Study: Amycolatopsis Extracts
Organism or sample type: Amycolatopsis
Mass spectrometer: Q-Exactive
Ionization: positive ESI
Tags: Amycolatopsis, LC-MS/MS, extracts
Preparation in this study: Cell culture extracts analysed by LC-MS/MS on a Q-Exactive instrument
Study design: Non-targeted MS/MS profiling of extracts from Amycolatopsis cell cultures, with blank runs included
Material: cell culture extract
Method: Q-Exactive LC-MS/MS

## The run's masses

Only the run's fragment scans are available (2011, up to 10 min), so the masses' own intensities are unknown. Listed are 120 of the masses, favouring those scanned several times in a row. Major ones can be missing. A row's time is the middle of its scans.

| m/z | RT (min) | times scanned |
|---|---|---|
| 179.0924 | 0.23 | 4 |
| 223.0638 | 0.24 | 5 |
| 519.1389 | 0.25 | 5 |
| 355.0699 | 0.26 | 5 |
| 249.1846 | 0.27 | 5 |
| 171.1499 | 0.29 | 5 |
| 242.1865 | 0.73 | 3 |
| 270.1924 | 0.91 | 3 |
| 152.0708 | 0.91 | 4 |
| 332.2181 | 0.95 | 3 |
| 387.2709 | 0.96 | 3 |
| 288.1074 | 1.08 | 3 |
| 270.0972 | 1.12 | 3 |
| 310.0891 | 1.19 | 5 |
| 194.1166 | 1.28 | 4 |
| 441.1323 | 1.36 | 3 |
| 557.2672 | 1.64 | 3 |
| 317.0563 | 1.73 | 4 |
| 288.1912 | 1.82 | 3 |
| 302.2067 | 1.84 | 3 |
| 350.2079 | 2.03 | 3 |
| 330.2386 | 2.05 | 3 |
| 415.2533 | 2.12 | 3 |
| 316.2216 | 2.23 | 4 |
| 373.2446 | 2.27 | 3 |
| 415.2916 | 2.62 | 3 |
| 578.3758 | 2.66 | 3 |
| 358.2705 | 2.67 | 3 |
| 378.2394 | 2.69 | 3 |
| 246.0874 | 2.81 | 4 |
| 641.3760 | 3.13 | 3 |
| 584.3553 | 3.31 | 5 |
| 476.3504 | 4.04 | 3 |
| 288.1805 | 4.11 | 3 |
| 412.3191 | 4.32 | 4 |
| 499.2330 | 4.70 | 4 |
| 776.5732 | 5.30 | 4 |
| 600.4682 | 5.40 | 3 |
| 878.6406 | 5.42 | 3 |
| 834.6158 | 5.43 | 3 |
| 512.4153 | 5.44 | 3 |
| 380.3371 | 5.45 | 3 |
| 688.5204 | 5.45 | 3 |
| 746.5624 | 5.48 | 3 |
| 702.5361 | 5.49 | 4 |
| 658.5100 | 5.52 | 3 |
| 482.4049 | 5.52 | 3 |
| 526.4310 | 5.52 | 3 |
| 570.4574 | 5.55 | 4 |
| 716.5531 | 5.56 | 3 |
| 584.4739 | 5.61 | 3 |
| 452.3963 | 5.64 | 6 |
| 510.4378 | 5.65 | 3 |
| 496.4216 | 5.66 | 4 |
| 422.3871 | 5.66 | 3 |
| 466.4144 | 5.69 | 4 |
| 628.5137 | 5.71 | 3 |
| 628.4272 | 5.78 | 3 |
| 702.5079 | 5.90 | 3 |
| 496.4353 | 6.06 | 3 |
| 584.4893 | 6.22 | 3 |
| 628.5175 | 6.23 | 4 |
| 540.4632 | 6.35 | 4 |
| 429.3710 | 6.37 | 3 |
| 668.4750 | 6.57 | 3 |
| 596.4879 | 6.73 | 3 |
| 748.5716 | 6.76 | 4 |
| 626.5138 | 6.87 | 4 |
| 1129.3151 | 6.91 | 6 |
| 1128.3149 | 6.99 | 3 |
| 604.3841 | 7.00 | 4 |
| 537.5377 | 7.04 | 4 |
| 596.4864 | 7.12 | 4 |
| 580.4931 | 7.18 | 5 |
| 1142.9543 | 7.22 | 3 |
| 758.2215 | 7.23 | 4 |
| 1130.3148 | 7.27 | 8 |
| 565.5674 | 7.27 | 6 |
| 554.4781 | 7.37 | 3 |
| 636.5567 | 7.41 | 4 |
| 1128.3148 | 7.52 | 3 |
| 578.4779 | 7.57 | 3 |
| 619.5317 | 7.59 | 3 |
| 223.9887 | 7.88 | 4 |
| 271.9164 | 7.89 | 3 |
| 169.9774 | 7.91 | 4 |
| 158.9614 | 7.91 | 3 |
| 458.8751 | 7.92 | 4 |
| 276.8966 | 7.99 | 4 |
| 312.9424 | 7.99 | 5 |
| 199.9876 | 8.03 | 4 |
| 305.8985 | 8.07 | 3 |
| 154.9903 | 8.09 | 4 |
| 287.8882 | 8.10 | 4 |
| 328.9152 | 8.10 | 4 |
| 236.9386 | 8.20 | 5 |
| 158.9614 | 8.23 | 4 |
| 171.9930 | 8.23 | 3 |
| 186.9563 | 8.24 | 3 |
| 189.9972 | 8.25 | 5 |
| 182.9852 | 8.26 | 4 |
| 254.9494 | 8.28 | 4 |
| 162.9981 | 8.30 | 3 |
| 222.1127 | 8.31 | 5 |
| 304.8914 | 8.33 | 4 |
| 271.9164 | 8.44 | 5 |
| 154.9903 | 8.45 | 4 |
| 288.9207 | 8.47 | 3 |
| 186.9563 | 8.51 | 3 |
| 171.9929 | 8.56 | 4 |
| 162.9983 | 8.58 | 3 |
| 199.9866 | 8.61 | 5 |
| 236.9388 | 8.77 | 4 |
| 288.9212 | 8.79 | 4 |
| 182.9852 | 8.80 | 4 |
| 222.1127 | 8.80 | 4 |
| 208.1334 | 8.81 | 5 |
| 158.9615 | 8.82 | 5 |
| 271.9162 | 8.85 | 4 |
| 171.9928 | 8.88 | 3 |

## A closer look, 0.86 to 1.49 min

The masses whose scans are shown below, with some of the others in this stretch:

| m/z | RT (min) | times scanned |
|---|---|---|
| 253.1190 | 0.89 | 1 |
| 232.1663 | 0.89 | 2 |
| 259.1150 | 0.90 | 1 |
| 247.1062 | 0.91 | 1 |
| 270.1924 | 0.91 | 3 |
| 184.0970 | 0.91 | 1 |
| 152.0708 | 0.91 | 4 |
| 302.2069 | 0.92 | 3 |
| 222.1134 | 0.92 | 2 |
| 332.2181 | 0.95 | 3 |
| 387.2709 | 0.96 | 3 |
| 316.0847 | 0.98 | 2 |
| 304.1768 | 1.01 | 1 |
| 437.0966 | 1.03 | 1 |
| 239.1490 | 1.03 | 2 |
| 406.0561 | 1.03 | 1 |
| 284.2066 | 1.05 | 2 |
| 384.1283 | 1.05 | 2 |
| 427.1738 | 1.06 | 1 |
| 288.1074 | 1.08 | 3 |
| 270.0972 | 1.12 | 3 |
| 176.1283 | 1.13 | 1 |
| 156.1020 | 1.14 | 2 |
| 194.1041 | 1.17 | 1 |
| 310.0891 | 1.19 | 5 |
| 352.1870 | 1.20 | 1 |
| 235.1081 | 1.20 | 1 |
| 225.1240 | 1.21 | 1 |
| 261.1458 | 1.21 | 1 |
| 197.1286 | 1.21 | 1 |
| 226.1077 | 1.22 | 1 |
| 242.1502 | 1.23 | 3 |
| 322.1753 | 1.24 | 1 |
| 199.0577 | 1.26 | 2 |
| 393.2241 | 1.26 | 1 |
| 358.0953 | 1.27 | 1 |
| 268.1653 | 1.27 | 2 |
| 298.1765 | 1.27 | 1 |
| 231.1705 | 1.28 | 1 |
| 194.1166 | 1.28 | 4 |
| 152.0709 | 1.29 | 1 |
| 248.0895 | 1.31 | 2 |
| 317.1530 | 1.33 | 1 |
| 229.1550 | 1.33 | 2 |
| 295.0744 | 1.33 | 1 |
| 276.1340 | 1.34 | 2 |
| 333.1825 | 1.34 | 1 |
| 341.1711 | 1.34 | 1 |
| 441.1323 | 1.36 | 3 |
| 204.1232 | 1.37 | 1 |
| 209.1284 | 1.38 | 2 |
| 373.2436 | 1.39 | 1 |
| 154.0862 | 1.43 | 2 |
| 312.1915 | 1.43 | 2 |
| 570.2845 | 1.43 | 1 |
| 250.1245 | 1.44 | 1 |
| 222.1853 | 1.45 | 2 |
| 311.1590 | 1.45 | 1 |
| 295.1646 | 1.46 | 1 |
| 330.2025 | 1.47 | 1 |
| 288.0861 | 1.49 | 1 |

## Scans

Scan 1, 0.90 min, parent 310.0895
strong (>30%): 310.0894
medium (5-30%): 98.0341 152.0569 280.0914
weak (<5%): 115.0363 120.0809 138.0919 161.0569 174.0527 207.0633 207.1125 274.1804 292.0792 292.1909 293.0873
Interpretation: The ion is C12H17NNaO7+. This ion alone may not settle the call.

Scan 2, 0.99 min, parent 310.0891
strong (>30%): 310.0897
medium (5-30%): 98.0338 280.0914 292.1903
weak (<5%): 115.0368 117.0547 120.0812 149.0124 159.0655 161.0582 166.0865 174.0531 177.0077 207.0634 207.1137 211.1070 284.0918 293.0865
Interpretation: Best ion formula, uncertain: C12H17NNaO7+. This ion alone may not settle the call.

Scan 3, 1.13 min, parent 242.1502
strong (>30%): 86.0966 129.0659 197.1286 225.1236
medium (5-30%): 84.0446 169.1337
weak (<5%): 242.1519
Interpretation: [M+H]+ of C11H19N3O3; a weak lead is CC(C)CC1NC(=O)C(CCC(N)=O)NC1=O or something close to it. Likely class: Carboxylic acids and derivatives.
Peak formulas, by exact mass: 84.0446 = C4H6NO+; 86.0966 = C5H12N+; 129.0659 = C5H9N2O2+; 169.1337 = C9H17N2O+ (loss of C2H3NO2); 197.1286 = C10H17N2O2+ (loss of CH3NO); 225.1236 = C11H17N2O3+ (loss of NH3); 242.1519 = C11H20N3O3+ (precursor)

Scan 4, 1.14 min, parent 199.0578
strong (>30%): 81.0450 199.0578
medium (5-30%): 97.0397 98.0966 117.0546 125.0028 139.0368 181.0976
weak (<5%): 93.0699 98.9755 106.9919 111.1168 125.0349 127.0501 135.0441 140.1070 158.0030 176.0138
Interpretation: Best ion formula, uncertain: C7H12NaO5+.

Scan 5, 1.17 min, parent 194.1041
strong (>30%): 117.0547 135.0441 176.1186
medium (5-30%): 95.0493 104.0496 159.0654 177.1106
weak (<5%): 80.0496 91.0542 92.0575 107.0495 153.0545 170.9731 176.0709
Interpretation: Fragments with one fitting formula: 117.0547 C5H9O3+. Formula: undetermined. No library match.

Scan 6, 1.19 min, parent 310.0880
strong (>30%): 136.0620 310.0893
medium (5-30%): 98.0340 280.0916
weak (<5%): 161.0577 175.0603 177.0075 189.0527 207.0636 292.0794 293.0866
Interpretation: Best ion formula, uncertain: C12H17NNaO7+. This ion alone may not settle the call.

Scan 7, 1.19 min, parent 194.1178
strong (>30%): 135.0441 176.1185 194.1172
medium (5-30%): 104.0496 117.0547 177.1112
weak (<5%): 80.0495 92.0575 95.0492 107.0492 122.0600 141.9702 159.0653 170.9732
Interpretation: Ion C11H16NO2+, likely [M+H]+ of C11H15NO2; structure open.

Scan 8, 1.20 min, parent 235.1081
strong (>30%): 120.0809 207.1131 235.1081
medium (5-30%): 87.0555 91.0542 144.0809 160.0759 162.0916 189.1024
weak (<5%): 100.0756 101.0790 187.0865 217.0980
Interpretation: [M+H]+ of C12H14N2O3; a weak lead is CYCLO(-PHE-SER), O=C1NC(Cc2ccccc2)C(=O)NC1CO or something close to it. Likely class: Carboxylic acids and derivatives.
Peak formulas, by exact mass: 87.0555 = C3H7N2O+; 91.0542 = C7H7+; 120.0809 = C8H10N+; 144.0809 = C10H10N+ (loss of C2H5NO3); 160.0759 = C10H10NO+ (loss of C2H5NO2); 162.0916 = C10H12NO+ (loss of C2H3NO2); 189.1024 = C11H13N2O+ (loss of CH2O2); 207.1131 = C11H15N2O2+ (loss of CO); 235.1081 = C12H15N2O3+ (precursor)

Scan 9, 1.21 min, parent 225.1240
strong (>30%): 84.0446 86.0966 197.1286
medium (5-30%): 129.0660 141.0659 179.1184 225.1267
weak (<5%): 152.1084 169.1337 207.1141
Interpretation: Appears at about the same time as scan 3, and the two masses fit one molecule, C11H19N3O3, as [M+H]+ there and [M+H-NH3]+ here. So this ion is probably C11H17N2O3+.
Peak formulas, by exact mass: 84.0446 = C4H6NO+; 86.0966 = C5H12N+; 129.0660 = C5H9N2O2+ (loss of C6H8O); 141.0659 = C6H9N2O2+ (loss of C5H8O); 179.1184 = C10H15N2O+ (loss of CH2O2); 197.1286 = C10H17N2O2+ (loss of CO)

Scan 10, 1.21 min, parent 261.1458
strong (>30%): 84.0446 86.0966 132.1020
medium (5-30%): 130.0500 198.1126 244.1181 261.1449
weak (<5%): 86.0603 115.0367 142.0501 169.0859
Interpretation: Level 2: gamma-Glutamylleucine | C11H20N2O5 | [M+H]+ | C(CC(=O)NC(CC(C)C)C(=O)O)C(N)C(=O)O A positional isomer or stereoisomer could give the same spectrum. Class: Carboxylic acids and derivatives.
Peak formulas, by exact mass: 84.0446 = C4H6NO+; 86.0603 = C4H8NO+; 86.0966 = C5H12N+; 130.0500 = C5H8NO3+; 132.1020 = C6H14NO2+; 142.0501 = C6H8NO3+; 169.0859 = C9H13O3+ (loss of C2H8N2O2); 198.1126 = C10H16NO3+ (loss of CH5NO2); 244.1181 = C11H18NO5+ (loss of NH3); 261.1449 = C11H21N2O5+ (precursor)

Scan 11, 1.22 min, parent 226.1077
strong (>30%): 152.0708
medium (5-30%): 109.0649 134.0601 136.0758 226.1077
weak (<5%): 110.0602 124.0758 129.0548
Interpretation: The ion is C11H16NO4+.
Peak formulas, by exact mass: 109.0649 = C7H9O+; 110.0602 = C6H8NO+; 134.0601 = C8H8NO+ (loss of C3H8O3); 136.0758 = C8H10NO+ (loss of C3H6O3); 152.0708 = C8H10NO2+ (loss of C3H6O2); 226.1077 = C11H16NO4+ (precursor)

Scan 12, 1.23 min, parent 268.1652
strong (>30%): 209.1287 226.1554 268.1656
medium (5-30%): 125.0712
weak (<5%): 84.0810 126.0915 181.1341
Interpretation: Ion C13H22N3O3+, likely [M+H]+ of C13H21N3O3; structure open. Likely class: Carboxylic acids and derivatives.
Structure candidates for C13H21N3O3 [M+H]+, most likely first: CC(=O)NCCCCC1NC(=O)C2CCCN2C1=O (in silico), p=0.21; other, p=0.79
Peak formulas, by exact mass: 84.0810 = C5H10N+; 125.0712 = C6H9N2O+; 126.0915 = C7H12NO+; 209.1287 = C11H17N2O2+ (loss of C2H5NO); 226.1554 = C11H20N3O2+ (loss of C2H2O); 268.1656 = C13H22N3O3+ (precursor)

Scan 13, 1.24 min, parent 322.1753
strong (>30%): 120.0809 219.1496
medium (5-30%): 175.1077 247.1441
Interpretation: Ion C16H24N3O4+, likely [M+H]+ of C16H23N3O4; structure open. Likely class: Polypeptides.
Structure candidates for C16H23N3O4 [M+H]+, most likely first: Phe-Val-Gly, CC(C)C(NC(=O)C(N)Cc1ccccc1)C(=O)NCC(=O)O, p=0.49; other, p=0.51
Peak formulas, by exact mass: 120.0809 = C8H10N+; 175.1077 = C7H15N2O3+; 219.1496 = C13H19N2O+; 247.1441 = C14H19N2O2+ (loss of C2H5NO2)

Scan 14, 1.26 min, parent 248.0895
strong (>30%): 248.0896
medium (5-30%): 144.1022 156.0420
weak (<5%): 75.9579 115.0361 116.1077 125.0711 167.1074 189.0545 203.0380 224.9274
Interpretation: Ion C11H15NNaO4+, likely [M+Na]+ of C11H15NO4; structure open.
Peak formulas, by exact mass: 115.0361 = C3H8NaO3+; 144.1022 = C7H14NO2+; 156.0420 = C8H7NNaO+ (loss of C3H8O3); 167.1074 = C10H15O2+ (loss of CNNaO2); 189.0545 = C11H9O3+; 248.0896 = C11H15NNaO4+ (precursor)

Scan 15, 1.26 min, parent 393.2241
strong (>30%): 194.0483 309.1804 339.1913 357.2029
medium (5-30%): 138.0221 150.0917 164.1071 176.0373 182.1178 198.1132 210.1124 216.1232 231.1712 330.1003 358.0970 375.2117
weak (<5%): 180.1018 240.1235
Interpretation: Best ion formula, uncertain: C17H33N2O8+.
Peak formulas, by exact mass: 150.0917 = C9H12NO+; 164.1071 = C10H14NO+; 182.1178 = C10H16NO2+; 198.1132 = C10H16NO3+; 210.1124 = C11H16NO3+; 216.1232 = C10H18NO4+; 231.1712 = C11H23N2O3+; 309.1804 = C16H25N2O4+; 339.1913 = C17H27N2O5+ (loss of 3 H2O); 357.2029 = C17H29N2O6+ (loss of 2 H2O); 375.2117 = C17H31N2O7+ (loss of H2O)

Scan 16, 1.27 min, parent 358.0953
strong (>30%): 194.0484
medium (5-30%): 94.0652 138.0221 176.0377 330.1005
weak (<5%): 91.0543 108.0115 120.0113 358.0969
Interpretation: Precursor loses CO to 330.1005. Ranked ion formulas (unconfirmed): C15H20NO7S+ 0.89. Assuming C15H20NO7S+: peaks explained: 330.1005 C14H20NO6S+, 194.0484 C6H12NO4S+, 176.0377 C6H10NO3S+, 138.0221 C3H8NO3S+, 94.0652 C6H8N+. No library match.

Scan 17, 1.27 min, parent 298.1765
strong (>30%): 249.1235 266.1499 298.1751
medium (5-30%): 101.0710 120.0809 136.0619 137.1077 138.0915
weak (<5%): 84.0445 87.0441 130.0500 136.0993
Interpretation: Best ion formula, uncertain: C14H24N3O4+. This ion alone may not settle the call.
Peak formulas, by exact mass: 84.0445 = C4H6NO+; 101.0710 = C4H9N2O+; 120.0809 = C8H10N+; 137.1077 = C8H13N2+; 138.0915 = C8H12NO+; 249.1235 = C13H17N2O3+; 266.1499 = C13H20N3O3+ (loss of CH4O); 298.1751 = C14H24N3O4+ (precursor)

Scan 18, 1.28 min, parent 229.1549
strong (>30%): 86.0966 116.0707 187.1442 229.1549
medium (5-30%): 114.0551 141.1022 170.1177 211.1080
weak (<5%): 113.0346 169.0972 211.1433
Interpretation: [M+H]+ of C11H20N2O3; a weak lead is H-Ile-Pro-OH, CCC(C)C(N)C(=O)N1CCCC1C(=O)O or something close to it. Likely class: Carboxylic acids and derivatives.
Structure candidates for C11H20N2O3 [M+H]+, most likely first: H-Ile-Pro-OH, CCC(C)C(N)C(=O)N1CCCC1C(=O)O, p=0.17; Leucylproline, CC(C)CC(N)C(=O)N1CCCC1C(=O)O, p=0.11; other, p=0.72
Peak formulas, by exact mass: 86.0966 = C5H12N+; 114.0551 = C5H8NO2+; 116.0707 = C5H10NO2+; 141.1022 = C7H13N2O+ (loss of C4H8O2); 169.0972 = C8H13N2O2+ (loss of C3H8O); 170.1177 = C9H16NO2+ (loss of C2H5NO); 187.1442 = C9H19N2O2+ (loss of C2H2O); 229.1549 = C11H21N2O3+ (precursor)

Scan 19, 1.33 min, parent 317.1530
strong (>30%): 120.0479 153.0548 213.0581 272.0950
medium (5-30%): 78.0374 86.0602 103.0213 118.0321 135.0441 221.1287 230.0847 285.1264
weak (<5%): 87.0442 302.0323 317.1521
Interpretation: Ion C14H25N2O4S+, likely [M+H]+ of C14H24N2O4S; structure open.
Peak formulas, by exact mass: 78.0374 = C2H8NS+; 86.0602 = C4H8NO+; 103.0213 = C4H7OS+; 118.0321 = C4H8NOS+; 120.0479 = C4H10NOS+; 135.0441 = C8H7O2+; 153.0548 = C8H9O3+; 213.0581 = C10H13O3S+; 221.1287 = C12H17N2O2+; 230.0847 = C10H16NO3S+ (loss of C4H9NO); 272.0950 = C12H18NO4S+ (loss of C2H7N); 285.1264 = C13H21N2O3S+ (loss of CH4O); 317.1521 = C14H25N2O4S+ (precursor)

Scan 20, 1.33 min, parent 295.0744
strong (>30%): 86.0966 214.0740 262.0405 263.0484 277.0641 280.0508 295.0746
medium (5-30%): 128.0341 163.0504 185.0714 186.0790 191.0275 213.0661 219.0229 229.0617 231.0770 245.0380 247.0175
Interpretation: Precursor loses H2O to 277.0641, CH4O to 263.0484. Ranked ion formulas (unconfirmed): C13H15N2O4S+ 0.81. The first would be C13H14N2O4S as [M+H]+. Assuming C13H15N2O4S+: peaks explained: 277.0641 C13H13N2O3S+, 263.0484 C12H11N2O3S+, 247.0175 C11H7N2O3S+, 245.0380 C12H9N2O2S+, 231.0770 C12H11N2O3+, 229.0617 C12H9N2O3+, 219.0229 C10H7N2O2S+, 213.0661 C12H9N2O2+, 191.0275 C9H7N2OS+, 185.0714 C11H9N2O+, 163.0504 C8H7N2O2+, 128.0341 C5H6NO3+. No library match.

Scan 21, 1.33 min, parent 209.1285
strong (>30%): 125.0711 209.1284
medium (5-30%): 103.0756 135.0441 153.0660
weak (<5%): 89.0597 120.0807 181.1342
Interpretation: The ion is C11H17N2O2+.
Peak formulas, by exact mass: 103.0756 = C5H11O2+; 125.0711 = C6H9N2O+ (loss of C5H8O); 135.0441 = C8H7O2+ (loss of C3H10N2); 153.0660 = C7H9N2O2+ (loss of C4H8); 181.1342 = C10H17N2O+ (loss of CO); 209.1284 = C11H17N2O2+ (precursor)

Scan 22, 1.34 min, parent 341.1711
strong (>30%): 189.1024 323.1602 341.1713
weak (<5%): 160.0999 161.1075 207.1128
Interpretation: Best ion formula, uncertain: C16H25N2O6+.
Peak formulas, by exact mass: 189.1024 = C11H13N2O+; 207.1128 = C11H15N2O2+; 323.1602 = C16H23N2O5+ (loss of H2O); 341.1713 = C16H25N2O6+ (precursor)

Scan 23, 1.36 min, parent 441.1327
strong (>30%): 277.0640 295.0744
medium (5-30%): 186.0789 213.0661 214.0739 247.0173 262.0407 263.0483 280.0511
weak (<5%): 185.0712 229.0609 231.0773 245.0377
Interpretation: Precursor loses C6H10O4 to 295.0744. Ranked ion formulas (unconfirmed): C19H25N2O8S+ 0.31. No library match.

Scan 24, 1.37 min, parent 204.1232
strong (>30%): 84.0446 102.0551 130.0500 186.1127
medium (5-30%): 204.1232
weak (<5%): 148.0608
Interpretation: The ion is C9H18NO4+. Likely class: Carboxylic acids and derivatives.
Peak formulas, by exact mass: 84.0446 = C4H6NO+; 102.0551 = C4H8NO2+; 130.0500 = C5H8NO3+ (loss of C4H10O); 148.0608 = C5H10NO4+ (loss of C4H8); 186.1127 = C9H16NO3+ (loss of H2O); 204.1232 = C9H18NO4+ (precursor)

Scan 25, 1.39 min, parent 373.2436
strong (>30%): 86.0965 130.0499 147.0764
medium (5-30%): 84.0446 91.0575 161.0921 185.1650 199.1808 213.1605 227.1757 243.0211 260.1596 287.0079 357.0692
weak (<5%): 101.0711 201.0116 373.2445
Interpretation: Ion C17H33N4O5+, likely [M+H]+ of C17H32N4O5; structure open.
Peak formulas, by exact mass: 84.0446 = C4H6NO+; 86.0965 = C5H12N+; 130.0499 = C5H8NO3+; 147.0764 = C5H11N2O3+; 161.0921 = C6H13N2O3+; 185.1650 = C10H21N2O+; 199.1808 = C11H23N2O+; 213.1605 = C11H21N2O2+; 227.1757 = C12H23N2O2+; 260.1596 = C11H22N3O4+; 373.2445 = C17H33N4O5+ (precursor)

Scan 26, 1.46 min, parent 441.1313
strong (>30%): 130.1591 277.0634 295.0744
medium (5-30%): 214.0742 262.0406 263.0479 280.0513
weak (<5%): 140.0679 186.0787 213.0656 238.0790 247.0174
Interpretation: Precursor loses C6H10O4 to 295.0744. Fragments with one fitting formula: 130.1591 C8H20N+. Formula: undetermined. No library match.

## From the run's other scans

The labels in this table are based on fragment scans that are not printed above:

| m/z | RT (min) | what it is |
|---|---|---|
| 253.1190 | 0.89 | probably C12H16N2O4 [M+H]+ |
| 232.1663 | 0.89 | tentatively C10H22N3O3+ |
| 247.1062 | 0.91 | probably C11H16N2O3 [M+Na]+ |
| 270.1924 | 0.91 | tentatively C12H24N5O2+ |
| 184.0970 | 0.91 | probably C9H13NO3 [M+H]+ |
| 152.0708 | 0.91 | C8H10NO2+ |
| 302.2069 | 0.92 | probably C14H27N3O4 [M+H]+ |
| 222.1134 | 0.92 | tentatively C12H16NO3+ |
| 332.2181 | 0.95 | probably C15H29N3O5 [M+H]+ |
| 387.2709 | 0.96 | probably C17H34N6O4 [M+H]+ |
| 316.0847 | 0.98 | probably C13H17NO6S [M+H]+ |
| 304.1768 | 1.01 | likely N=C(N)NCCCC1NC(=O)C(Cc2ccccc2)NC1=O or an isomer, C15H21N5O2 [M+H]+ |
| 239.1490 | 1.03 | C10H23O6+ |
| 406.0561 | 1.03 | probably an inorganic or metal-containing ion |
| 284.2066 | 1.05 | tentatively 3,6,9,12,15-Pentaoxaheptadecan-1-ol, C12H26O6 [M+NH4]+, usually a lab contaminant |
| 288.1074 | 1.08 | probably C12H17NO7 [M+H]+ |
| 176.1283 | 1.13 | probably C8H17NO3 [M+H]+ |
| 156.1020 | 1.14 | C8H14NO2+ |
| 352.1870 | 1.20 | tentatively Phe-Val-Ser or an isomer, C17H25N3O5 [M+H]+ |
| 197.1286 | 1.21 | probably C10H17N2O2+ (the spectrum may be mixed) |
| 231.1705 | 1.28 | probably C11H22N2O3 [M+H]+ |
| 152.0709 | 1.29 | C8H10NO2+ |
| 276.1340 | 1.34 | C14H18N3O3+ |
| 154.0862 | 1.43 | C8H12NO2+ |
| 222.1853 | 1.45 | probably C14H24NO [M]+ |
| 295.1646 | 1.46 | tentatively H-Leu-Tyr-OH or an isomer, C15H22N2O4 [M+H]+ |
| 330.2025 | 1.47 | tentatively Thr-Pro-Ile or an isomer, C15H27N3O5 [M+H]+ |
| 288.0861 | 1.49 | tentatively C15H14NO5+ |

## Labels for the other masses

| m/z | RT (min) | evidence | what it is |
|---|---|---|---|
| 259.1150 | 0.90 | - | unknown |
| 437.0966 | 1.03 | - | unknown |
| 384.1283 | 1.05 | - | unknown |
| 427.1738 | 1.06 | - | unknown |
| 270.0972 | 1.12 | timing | probably [M+H-H2O]+ of the molecule that gives 288.1074 (C12H17NO7) |
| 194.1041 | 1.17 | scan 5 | unknown |
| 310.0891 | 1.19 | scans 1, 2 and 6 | probably C12H17NNaO7+ |
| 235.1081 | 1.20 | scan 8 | tentatively CYCLO(-PHE-SER) or an isomer, C12H14N2O3 [M+H]+ |
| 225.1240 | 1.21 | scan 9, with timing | probably [M+H-NH3]+ of the molecule that gives 242.1502 (tentatively CC(C)CC1NC(=O)C(CCC(N)=O)NC1=O or an isomer) |
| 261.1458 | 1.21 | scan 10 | putatively gamma-Glutamylleucine or an isomer, C11H20N2O5 [M+H]+ |
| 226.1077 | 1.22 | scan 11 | C11H16NO4+ |
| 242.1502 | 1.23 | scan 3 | tentatively CC(C)CC1NC(=O)C(CCC(N)=O)NC1=O or an isomer, C11H19N3O3 [M+H]+ |
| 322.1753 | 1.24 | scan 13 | probably C16H23N3O4 [M+H]+ |
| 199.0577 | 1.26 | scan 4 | tentatively C7H12NaO5+ |
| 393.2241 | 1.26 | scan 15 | tentatively C17H33N2O8+ |
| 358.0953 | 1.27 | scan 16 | unknown |
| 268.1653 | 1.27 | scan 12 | probably C13H21N3O3 [M+H]+ |
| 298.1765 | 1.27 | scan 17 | tentatively C14H24N3O4+ |
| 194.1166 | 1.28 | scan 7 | probably C11H15NO2 [M+H]+ |
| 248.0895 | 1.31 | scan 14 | probably C11H15NO4 [M+Na]+ |
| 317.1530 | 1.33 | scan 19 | probably C14H24N2O4S [M+H]+ |
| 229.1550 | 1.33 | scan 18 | tentatively H-Ile-Pro-OH or an isomer, C11H20N2O3 [M+H]+ |
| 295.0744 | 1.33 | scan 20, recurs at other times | unknown (perhaps background, or a peak's tail) |
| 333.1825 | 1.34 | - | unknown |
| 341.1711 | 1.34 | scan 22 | tentatively C16H25N2O6+ |
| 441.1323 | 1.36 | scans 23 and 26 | unknown |
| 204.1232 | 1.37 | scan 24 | C9H18NO4+ |
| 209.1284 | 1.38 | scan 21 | C11H17N2O2+ |
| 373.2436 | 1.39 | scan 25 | probably C17H32N4O5 [M+H]+ |
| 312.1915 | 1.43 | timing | probably [M+H-H2O]+ of the molecule that gives 330.2025 (tentatively Thr-Pro-Ile or an isomer) |
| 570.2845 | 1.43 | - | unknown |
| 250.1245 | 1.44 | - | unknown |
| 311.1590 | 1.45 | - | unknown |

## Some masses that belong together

- At 1.08 min, 2 masses probably come from one molecule, C12H17NO7: 288.1074 [M+H]+ and 270.0972 [M+H-H2O]+.
- At 1.23 min, 2 masses probably come from one molecule, tentatively CC(C)CC1NC(=O)C(CCC(N)=O)NC1=O or an isomer (C11H19N3O3): 242.1502 [M+H]+ and 225.1240 [M+H-NH3]+.
- At 1.47 min, 2 masses probably come from one molecule, tentatively Thr-Pro-Ile or an isomer (C15H27N3O5): 330.2025 [M+H]+ and 312.1915 [M+H-H2O]+.